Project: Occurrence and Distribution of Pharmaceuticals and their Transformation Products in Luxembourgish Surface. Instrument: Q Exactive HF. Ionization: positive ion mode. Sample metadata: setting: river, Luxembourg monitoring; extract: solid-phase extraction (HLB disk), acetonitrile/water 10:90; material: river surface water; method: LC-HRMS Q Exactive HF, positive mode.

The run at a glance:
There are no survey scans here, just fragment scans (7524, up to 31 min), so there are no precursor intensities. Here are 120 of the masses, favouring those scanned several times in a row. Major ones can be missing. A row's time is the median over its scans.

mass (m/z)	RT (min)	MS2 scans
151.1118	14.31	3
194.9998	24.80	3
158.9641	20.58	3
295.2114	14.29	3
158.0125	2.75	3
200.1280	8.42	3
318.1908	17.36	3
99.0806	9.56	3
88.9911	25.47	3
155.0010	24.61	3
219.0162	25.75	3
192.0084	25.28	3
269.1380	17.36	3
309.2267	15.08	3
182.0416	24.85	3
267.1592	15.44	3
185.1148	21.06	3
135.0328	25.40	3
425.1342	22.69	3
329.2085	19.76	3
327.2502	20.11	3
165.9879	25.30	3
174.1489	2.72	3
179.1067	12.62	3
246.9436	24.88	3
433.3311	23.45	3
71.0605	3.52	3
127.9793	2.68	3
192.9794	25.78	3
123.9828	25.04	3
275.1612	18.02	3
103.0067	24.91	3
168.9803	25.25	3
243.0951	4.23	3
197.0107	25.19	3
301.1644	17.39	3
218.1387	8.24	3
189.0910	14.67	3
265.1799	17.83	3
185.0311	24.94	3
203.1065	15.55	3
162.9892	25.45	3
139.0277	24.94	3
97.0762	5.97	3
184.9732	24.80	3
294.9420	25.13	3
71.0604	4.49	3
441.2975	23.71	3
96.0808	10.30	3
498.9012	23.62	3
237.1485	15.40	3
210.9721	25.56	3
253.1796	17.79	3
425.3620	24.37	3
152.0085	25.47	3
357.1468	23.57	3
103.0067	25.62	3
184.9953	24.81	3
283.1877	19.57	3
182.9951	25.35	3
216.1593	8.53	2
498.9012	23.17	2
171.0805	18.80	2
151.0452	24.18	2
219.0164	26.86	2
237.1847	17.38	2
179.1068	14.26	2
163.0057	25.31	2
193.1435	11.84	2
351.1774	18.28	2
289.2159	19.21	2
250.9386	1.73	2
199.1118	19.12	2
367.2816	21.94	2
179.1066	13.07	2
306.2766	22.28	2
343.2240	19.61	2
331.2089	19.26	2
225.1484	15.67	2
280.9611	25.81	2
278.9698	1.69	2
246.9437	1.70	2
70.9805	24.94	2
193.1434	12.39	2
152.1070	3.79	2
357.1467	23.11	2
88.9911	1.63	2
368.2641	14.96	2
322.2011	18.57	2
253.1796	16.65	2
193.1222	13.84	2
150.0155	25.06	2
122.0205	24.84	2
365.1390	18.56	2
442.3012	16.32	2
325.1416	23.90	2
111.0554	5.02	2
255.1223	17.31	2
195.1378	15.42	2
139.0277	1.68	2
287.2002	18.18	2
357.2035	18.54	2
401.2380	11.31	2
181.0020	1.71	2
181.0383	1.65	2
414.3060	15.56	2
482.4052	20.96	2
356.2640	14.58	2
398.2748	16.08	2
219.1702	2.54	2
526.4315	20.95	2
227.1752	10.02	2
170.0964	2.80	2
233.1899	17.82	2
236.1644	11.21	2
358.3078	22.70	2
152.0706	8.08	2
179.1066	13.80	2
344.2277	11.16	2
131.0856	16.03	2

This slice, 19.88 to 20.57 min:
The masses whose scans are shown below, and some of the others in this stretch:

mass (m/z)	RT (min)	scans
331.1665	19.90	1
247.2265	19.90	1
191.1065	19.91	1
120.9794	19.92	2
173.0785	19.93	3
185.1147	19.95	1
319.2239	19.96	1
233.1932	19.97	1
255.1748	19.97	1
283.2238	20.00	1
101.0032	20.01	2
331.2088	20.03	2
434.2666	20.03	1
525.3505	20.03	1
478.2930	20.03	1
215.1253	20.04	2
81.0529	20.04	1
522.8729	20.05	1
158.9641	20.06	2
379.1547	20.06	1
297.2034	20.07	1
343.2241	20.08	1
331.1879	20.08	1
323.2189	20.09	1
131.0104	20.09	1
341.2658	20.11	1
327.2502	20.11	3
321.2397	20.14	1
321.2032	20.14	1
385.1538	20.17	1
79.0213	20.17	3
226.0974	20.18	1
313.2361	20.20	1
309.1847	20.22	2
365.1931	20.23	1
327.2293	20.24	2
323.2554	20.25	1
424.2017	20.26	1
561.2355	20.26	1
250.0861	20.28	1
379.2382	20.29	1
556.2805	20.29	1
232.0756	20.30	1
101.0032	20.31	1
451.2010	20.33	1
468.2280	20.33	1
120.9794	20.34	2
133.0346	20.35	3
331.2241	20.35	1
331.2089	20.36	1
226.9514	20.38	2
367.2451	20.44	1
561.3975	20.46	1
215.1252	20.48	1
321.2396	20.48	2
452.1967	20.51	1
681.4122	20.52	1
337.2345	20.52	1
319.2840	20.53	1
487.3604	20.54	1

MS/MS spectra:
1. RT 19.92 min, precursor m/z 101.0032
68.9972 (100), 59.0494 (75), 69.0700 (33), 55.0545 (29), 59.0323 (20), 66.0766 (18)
Best ion formula, uncertain: C2H6NaOS+. This ion alone may not settle the call.

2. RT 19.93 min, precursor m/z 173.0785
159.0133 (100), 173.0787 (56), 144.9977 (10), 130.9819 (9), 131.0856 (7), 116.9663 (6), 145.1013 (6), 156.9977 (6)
Best ion formula, uncertain: C6H14NaO4+. This ion alone may not settle the call.

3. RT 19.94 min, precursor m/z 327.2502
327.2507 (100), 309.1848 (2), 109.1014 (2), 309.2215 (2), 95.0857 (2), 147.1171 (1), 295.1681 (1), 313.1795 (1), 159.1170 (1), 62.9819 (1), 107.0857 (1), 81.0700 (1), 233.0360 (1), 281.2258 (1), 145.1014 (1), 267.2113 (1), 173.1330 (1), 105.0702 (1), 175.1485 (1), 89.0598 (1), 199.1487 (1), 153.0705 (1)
By mass alone: 109.1014 C8H13+, 107.0857 C8H11+, 105.0702 C8H9+, 95.0857 C7H11+, 89.0598 C4H9O2+, 81.0700 C6H9+.

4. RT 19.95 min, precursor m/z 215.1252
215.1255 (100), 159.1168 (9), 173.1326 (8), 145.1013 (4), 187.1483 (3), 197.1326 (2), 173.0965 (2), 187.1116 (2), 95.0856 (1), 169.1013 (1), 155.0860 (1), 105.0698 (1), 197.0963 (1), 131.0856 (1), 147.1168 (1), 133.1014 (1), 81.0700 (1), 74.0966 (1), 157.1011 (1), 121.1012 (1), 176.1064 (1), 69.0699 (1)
By mass alone: 74.0966 C4H12N+.

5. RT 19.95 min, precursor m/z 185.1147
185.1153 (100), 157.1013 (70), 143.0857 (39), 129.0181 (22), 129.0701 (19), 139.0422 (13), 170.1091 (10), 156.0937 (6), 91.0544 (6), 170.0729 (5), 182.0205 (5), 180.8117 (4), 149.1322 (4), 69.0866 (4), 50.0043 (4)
No confident match or formula.

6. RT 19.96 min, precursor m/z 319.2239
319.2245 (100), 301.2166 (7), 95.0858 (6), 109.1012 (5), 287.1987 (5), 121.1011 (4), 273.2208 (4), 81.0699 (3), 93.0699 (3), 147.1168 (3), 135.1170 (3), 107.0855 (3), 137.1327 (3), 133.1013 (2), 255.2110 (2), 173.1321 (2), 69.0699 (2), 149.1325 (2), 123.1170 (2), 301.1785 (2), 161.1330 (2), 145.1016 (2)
Likely formula C18H32O3 ([M+Na]+, ion C18H32NaO3+). (p = 0.75).
Peak assignments:
69.0699 C5H9+
81.0699 C6H9+
93.0699 C7H9+
95.0858 C7H11+
107.0855 C8H11+
109.1012 C8H13+
121.1011 C9H13+ (C9H19NaO3 lost)
123.1170 C9H15+ (C9H17NaO3 lost)
133.1013 C10H13+
135.1170 C10H15+ (C8H17NaO3 lost)
137.1327 C10H17+ (C8H15NaO3 lost)
145.1016 C11H13+
147.1168 C11H15+
149.1325 C11H17+ (C7H15NaO3 lost)
161.1330 C12H17+
173.1321 C13H17+
273.2208 C17H30NaO+ (CH2O2 lost)
287.1987 C17H28NaO2+ (CH4O lost)
319.2245 precursor

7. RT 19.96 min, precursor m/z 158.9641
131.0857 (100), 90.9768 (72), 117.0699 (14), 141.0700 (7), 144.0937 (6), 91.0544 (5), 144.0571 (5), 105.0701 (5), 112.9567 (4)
Likely salt cluster ion. (p = 0.80)

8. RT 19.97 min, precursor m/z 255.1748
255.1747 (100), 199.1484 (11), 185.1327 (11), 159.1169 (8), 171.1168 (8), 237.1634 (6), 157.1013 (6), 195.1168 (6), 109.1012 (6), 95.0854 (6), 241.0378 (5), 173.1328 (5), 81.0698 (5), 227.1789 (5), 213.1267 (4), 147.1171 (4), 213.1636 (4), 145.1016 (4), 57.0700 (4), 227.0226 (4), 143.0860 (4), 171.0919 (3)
Composition C18H23O+; not identified further. (p = 0.99).
Peak assignments:
57.0700 C4H9+ (C14H14O lost)
81.0698 C6H9+ (C12H14O lost)
95.0854 C7H11+ (C11H12O lost)
109.1012 C8H13+ (C10H10O lost)
143.0860 C11H11+ (C7H12O lost)
145.1016 C11H13+ (C7H10O lost)
147.1171 C11H15+ (C7H8O lost)
157.1013 C12H13+ (C6H10O lost)
159.1169 C12H15+ (C6H8O lost)
171.1168 C13H15+ (C5H8O lost)
173.1328 C13H17+ (C5H6O lost)
185.1327 C14H17+ (C4H6O lost)
195.1168 C15H15+ (C3H8O lost)
199.1484 C15H19+ (C3H4O lost)
213.1267 C15H17O+ (C3H6 lost)
213.1636 C16H21+ (C2H2O lost)
227.1789 C17H23+ (CO lost)
237.1634 C18H21+ (H2O lost)
255.1747 precursor

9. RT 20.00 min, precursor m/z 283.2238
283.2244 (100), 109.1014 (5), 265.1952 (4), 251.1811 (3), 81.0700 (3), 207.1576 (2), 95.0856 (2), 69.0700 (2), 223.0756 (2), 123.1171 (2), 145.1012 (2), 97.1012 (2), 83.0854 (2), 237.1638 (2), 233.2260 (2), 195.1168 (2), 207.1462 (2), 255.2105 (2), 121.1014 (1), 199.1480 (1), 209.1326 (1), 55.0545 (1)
By mass alone: 83.0854 C6H11+, 81.0700 C6H9+, 69.0700 C5H9+, 55.0545 C4H7+.

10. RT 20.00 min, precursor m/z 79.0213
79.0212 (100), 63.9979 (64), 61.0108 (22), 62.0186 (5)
Best structure, with high confidence: Dimethyl sulfoxide, C[S+](C)[O-] (C2H6OS, [M+H]+). (p = 0.90).
Structure candidates for C2H6OS [M+H]+, most likely first:
90% Dimethyl sulfoxide, C[S+](C)[O-]
10% other
Peak assignments:
61.0108 C2H5S+ (H2O lost)
79.0212 precursor

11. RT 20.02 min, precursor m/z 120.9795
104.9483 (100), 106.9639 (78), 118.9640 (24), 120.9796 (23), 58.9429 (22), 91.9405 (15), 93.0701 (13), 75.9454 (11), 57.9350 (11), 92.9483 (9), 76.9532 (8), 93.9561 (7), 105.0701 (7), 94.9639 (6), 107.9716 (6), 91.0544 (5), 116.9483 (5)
Likely inorganic or metal-containing ion. (p = 0.80)

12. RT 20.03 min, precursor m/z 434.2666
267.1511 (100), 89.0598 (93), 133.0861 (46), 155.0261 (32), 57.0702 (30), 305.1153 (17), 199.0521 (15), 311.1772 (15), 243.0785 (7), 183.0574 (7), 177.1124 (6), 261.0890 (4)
Likely formula C22H37ClO5 ([M+NH4]+, ion C22H41ClNO5+). (p = 0.97). Class: Benzene and substituted derivatives.
Structure candidates for C22H37ClO5 [M+NH4]+, most likely first:
22% CC(C)(C)CC(C)(C)c1ccc(OCCOCCOCCOCCO)c(Cl)c1 (in silico)
78% other
Peak assignments:
57.0702 C4H9+
155.0261 C8H8ClO+
183.0574 C10H12ClO+
199.0521 C10H12ClO2+
261.0890 C12H18ClO4+ (C10H23NO lost)
305.1153 C14H22ClO5+ (C8H19N lost)

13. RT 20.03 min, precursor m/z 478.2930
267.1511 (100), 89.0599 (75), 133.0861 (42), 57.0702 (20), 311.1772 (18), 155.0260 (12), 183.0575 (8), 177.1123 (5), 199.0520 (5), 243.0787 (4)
Likely formula C24H41ClO6 ([M+NH4]+, ion C24H45ClNO6+). (p = 0.71).
Structure candidates for C24H41ClO6 [M+NH4]+, most likely first:
20% CC(C)(C)CC(C)(C)c1ccc(OCCOCCOCCOCCOCCO)c(Cl)c1 (in silico)
80% other
Peak assignments:
57.0702 C4H9+
155.0260 C8H8ClO+
183.0575 C10H12ClO+
199.0520 C10H12ClO2+
243.0787 C12H16ClO3+

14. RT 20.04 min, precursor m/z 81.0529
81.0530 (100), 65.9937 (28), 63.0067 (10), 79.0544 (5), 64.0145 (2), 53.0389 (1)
Best ion formula, uncertain: C5H6N+. What was isolated is the M+1 isotope of that ion.

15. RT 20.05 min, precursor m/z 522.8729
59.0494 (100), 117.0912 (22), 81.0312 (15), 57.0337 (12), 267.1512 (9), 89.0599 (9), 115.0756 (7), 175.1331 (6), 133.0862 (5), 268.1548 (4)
By mass alone: 117.0912 C6H13O2+, 115.0756 C6H11O2+, 89.0599 C4H9O2+, 59.0494 C3H7O+, 57.0337 C3H5O+.

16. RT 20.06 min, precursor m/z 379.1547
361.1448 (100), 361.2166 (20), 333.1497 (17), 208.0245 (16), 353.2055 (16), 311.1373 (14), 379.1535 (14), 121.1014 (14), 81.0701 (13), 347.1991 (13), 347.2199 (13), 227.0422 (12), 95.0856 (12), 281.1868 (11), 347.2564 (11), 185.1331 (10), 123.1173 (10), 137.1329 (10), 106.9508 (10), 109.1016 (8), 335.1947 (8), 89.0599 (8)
Best ion formula, uncertain: C23H23O5+. (p = 0.82).
Peak assignments:
81.0701 C6H9+
95.0856 C7H11+
109.1016 C8H13+
121.1014 C9H13+
123.1173 C9H15+
185.1331 C14H17+ (C9H6O5 lost)
333.1497 C22H21O3+ (CH2O2 lost)
361.1448 C23H21O4+ (H2O lost)
379.1535 precursor

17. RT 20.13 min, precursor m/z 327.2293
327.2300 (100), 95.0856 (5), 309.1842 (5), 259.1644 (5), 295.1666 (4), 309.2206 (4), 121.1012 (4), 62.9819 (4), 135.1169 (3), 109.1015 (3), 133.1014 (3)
Best ion formula, uncertain: C20H32NaO2+. (p = 0.74).
Structure candidates for C20H32O2 [M+Na]+, most likely first:
12% Lobatriene, C=CC1(C)CCC(C2=CCC(C(C)(C)O)OC2)CC1C(=C)C
88% other
Peak assignments:
95.0856 C7H11+
109.1015 C8H13+
121.1012 C9H13+
133.1014 C10H13+ (C10H19NaO2 lost)
135.1169 C10H15+ (C10H17NaO2 lost)
309.2206 C20H30NaO+ (H2O lost)
327.2300 precursor

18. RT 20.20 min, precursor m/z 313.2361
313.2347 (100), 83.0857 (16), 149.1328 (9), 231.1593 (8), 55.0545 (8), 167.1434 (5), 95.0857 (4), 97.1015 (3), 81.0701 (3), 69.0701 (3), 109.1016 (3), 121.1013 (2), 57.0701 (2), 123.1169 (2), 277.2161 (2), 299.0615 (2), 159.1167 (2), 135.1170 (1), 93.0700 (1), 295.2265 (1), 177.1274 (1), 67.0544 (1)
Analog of FA 16:1; mass difference +58.0055, +C2H2O2. Likely C18H32O4, observed as [M+H]+. Treat the relationship as a lead only.
Peak assignments:
55.0545 C4H7+
57.0701 C4H9+
67.0544 C5H7+
69.0701 C5H9+
81.0701 C6H9+
83.0857 C6H11+
93.0700 C7H9+
95.0857 C7H11+
97.1015 C7H13+
109.1016 C8H13+
121.1013 C9H13+ (C9H20O4 lost)
123.1169 C9H15+ (C9H18O4 lost)
135.1170 C10H15+ (C8H18O4 lost)
149.1328 C11H17+ (C7H16O4 lost)
167.1434 C11H19O+ (C7H14O3 lost)
277.2161 C18H29O2+ (2 H2O lost)
295.2265 C18H31O3+ (H2O lost)
313.2347 precursor

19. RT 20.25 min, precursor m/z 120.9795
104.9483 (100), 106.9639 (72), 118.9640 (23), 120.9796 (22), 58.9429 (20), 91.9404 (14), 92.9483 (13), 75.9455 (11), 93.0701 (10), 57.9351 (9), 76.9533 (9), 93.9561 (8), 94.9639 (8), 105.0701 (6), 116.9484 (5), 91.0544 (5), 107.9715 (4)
Likely inorganic or metal-containing ion. (p = 0.80)

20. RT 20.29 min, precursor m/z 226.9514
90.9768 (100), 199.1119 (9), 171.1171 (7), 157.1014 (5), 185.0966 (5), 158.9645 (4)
Likely salt cluster ion. (p = 0.97)

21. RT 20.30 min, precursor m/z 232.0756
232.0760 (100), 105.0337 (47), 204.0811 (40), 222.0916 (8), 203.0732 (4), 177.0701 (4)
[M+H-H2O]+ of C16H11NO2, probably 2-Cyano-3,3-diphenylacrylic acid, N#CC(C(=O)O)=C(c1ccccc1)c1ccccc1. (p = 0.80). Class: Benzene and substituted derivatives.
Structure candidates for C16H11NO2 [M+H-H2O]+, most likely first:
80% 2-Cyano-3,3-diphenylacrylic acid, N#CC(C(=O)O)=C(c1ccccc1)c1ccccc1
20% other
Peak assignments:
105.0337 C7H5O+ (C9H5N lost)
177.0701 C14H9+ (C2HNO lost)
204.0811 C15H10N+ (CO lost)
232.0760 precursor

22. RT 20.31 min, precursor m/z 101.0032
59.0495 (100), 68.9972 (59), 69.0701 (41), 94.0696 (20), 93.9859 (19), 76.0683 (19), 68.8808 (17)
Composition C2H6NaOS+; not identified further. This ion alone may not settle the call.

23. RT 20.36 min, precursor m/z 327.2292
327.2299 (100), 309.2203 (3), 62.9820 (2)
Best ion formula, uncertain: C20H32NaO2+. A better scan would help confirm this. (p = 0.90).
Peak assignments:
309.2203 C20H30NaO+ (H2O lost)
327.2299 precursor

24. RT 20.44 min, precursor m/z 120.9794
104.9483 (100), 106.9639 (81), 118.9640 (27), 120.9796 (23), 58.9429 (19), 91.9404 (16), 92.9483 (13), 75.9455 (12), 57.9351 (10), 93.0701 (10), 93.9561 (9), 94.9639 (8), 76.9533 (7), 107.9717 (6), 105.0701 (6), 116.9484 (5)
Likely inorganic or metal-containing ion. (p = 0.80)

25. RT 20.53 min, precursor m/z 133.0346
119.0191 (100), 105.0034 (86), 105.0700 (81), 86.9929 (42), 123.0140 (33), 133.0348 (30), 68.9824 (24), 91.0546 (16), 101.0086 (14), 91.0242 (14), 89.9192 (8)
Likely magnesium adduct ion: MgC3H9O4+. (p = 0.83)

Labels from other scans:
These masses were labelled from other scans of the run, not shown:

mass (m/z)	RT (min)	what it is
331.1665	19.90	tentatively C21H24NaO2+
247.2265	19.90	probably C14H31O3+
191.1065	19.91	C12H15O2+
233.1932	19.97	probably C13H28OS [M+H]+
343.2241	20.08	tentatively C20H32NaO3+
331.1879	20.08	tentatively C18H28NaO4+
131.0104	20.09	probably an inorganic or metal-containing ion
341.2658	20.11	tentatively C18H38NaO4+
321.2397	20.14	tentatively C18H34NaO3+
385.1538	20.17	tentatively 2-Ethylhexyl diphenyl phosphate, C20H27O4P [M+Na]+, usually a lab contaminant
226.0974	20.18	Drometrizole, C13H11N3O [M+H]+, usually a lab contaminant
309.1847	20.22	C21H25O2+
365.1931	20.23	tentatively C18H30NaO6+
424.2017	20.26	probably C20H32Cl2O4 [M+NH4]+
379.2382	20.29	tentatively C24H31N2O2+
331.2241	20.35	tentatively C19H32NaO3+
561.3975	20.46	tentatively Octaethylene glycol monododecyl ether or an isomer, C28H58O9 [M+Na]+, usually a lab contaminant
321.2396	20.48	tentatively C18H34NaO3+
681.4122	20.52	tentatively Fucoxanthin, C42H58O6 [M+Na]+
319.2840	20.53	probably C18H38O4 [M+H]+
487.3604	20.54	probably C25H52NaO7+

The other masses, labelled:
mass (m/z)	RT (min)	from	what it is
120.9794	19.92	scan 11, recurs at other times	probably an inorganic or metal-containing ion (perhaps background, or a peak's tail)
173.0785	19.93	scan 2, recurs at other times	tentatively C6H14NaO4+ (perhaps background, or a peak's tail)
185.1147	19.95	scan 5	not assigned
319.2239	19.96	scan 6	probably C18H32O3 [M+Na]+
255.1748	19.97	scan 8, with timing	C18H23O+, though it may just be [M+Na]+ of the molecule that gives 233.1932 (C13H28OS)
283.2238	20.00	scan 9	not assigned
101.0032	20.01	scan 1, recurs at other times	tentatively C2H6NaOS+ (perhaps background, or a peak's tail)
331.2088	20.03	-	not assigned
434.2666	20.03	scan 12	probably C22H37ClO5 [M+NH4]+
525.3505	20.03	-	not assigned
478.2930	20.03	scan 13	probably C24H41ClO6 [M+NH4]+
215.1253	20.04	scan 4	not assigned
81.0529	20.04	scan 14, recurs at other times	perhaps an isotope peak of C5H6N+ (perhaps background, or a peak's tail)
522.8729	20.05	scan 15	not assigned
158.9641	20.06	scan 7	probably a salt cluster ion
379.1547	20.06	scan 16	tentatively C23H23O5+
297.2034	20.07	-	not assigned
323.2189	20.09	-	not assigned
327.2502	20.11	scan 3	not assigned
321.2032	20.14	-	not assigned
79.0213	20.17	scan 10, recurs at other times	Dimethyl sulfoxide, C2H6OS [M+H]+, usually a lab contaminant (perhaps background, or a peak's tail)
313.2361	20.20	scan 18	probably C18H32O4 [M+H]+
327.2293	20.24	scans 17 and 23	tentatively C20H32NaO2+
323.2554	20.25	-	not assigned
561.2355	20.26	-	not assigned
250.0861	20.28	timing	probably [M+H]+ of the molecule that gives 232.0756 (likely 2-Cyano-3,3-diphenylacrylic acid)
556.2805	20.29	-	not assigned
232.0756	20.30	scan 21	likely 2-Cyano-3,3-diphenylacrylic acid, C16H11NO2 [M+H-H2O]+
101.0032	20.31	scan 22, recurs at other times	probably C2H6NaOS+ (perhaps background, or a peak's tail)
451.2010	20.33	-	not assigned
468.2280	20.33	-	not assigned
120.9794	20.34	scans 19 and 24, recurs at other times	probably an inorganic or metal-containing ion (perhaps background, or a peak's tail)
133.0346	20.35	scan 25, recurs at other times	probably a magnesium adduct ion (perhaps background, or a peak's tail)
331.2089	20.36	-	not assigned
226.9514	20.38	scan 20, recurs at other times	probably a salt cluster ion (perhaps background, or a peak's tail)
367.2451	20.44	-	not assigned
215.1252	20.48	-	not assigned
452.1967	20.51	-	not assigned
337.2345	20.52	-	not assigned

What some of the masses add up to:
- At 20.30 min, 2 masses probably come from one molecule, likely 2-Cyano-3,3-diphenylacrylic acid (C16H11NO2): 232.0756 [M+H-H2O]+ and 250.0861 [M+H]+.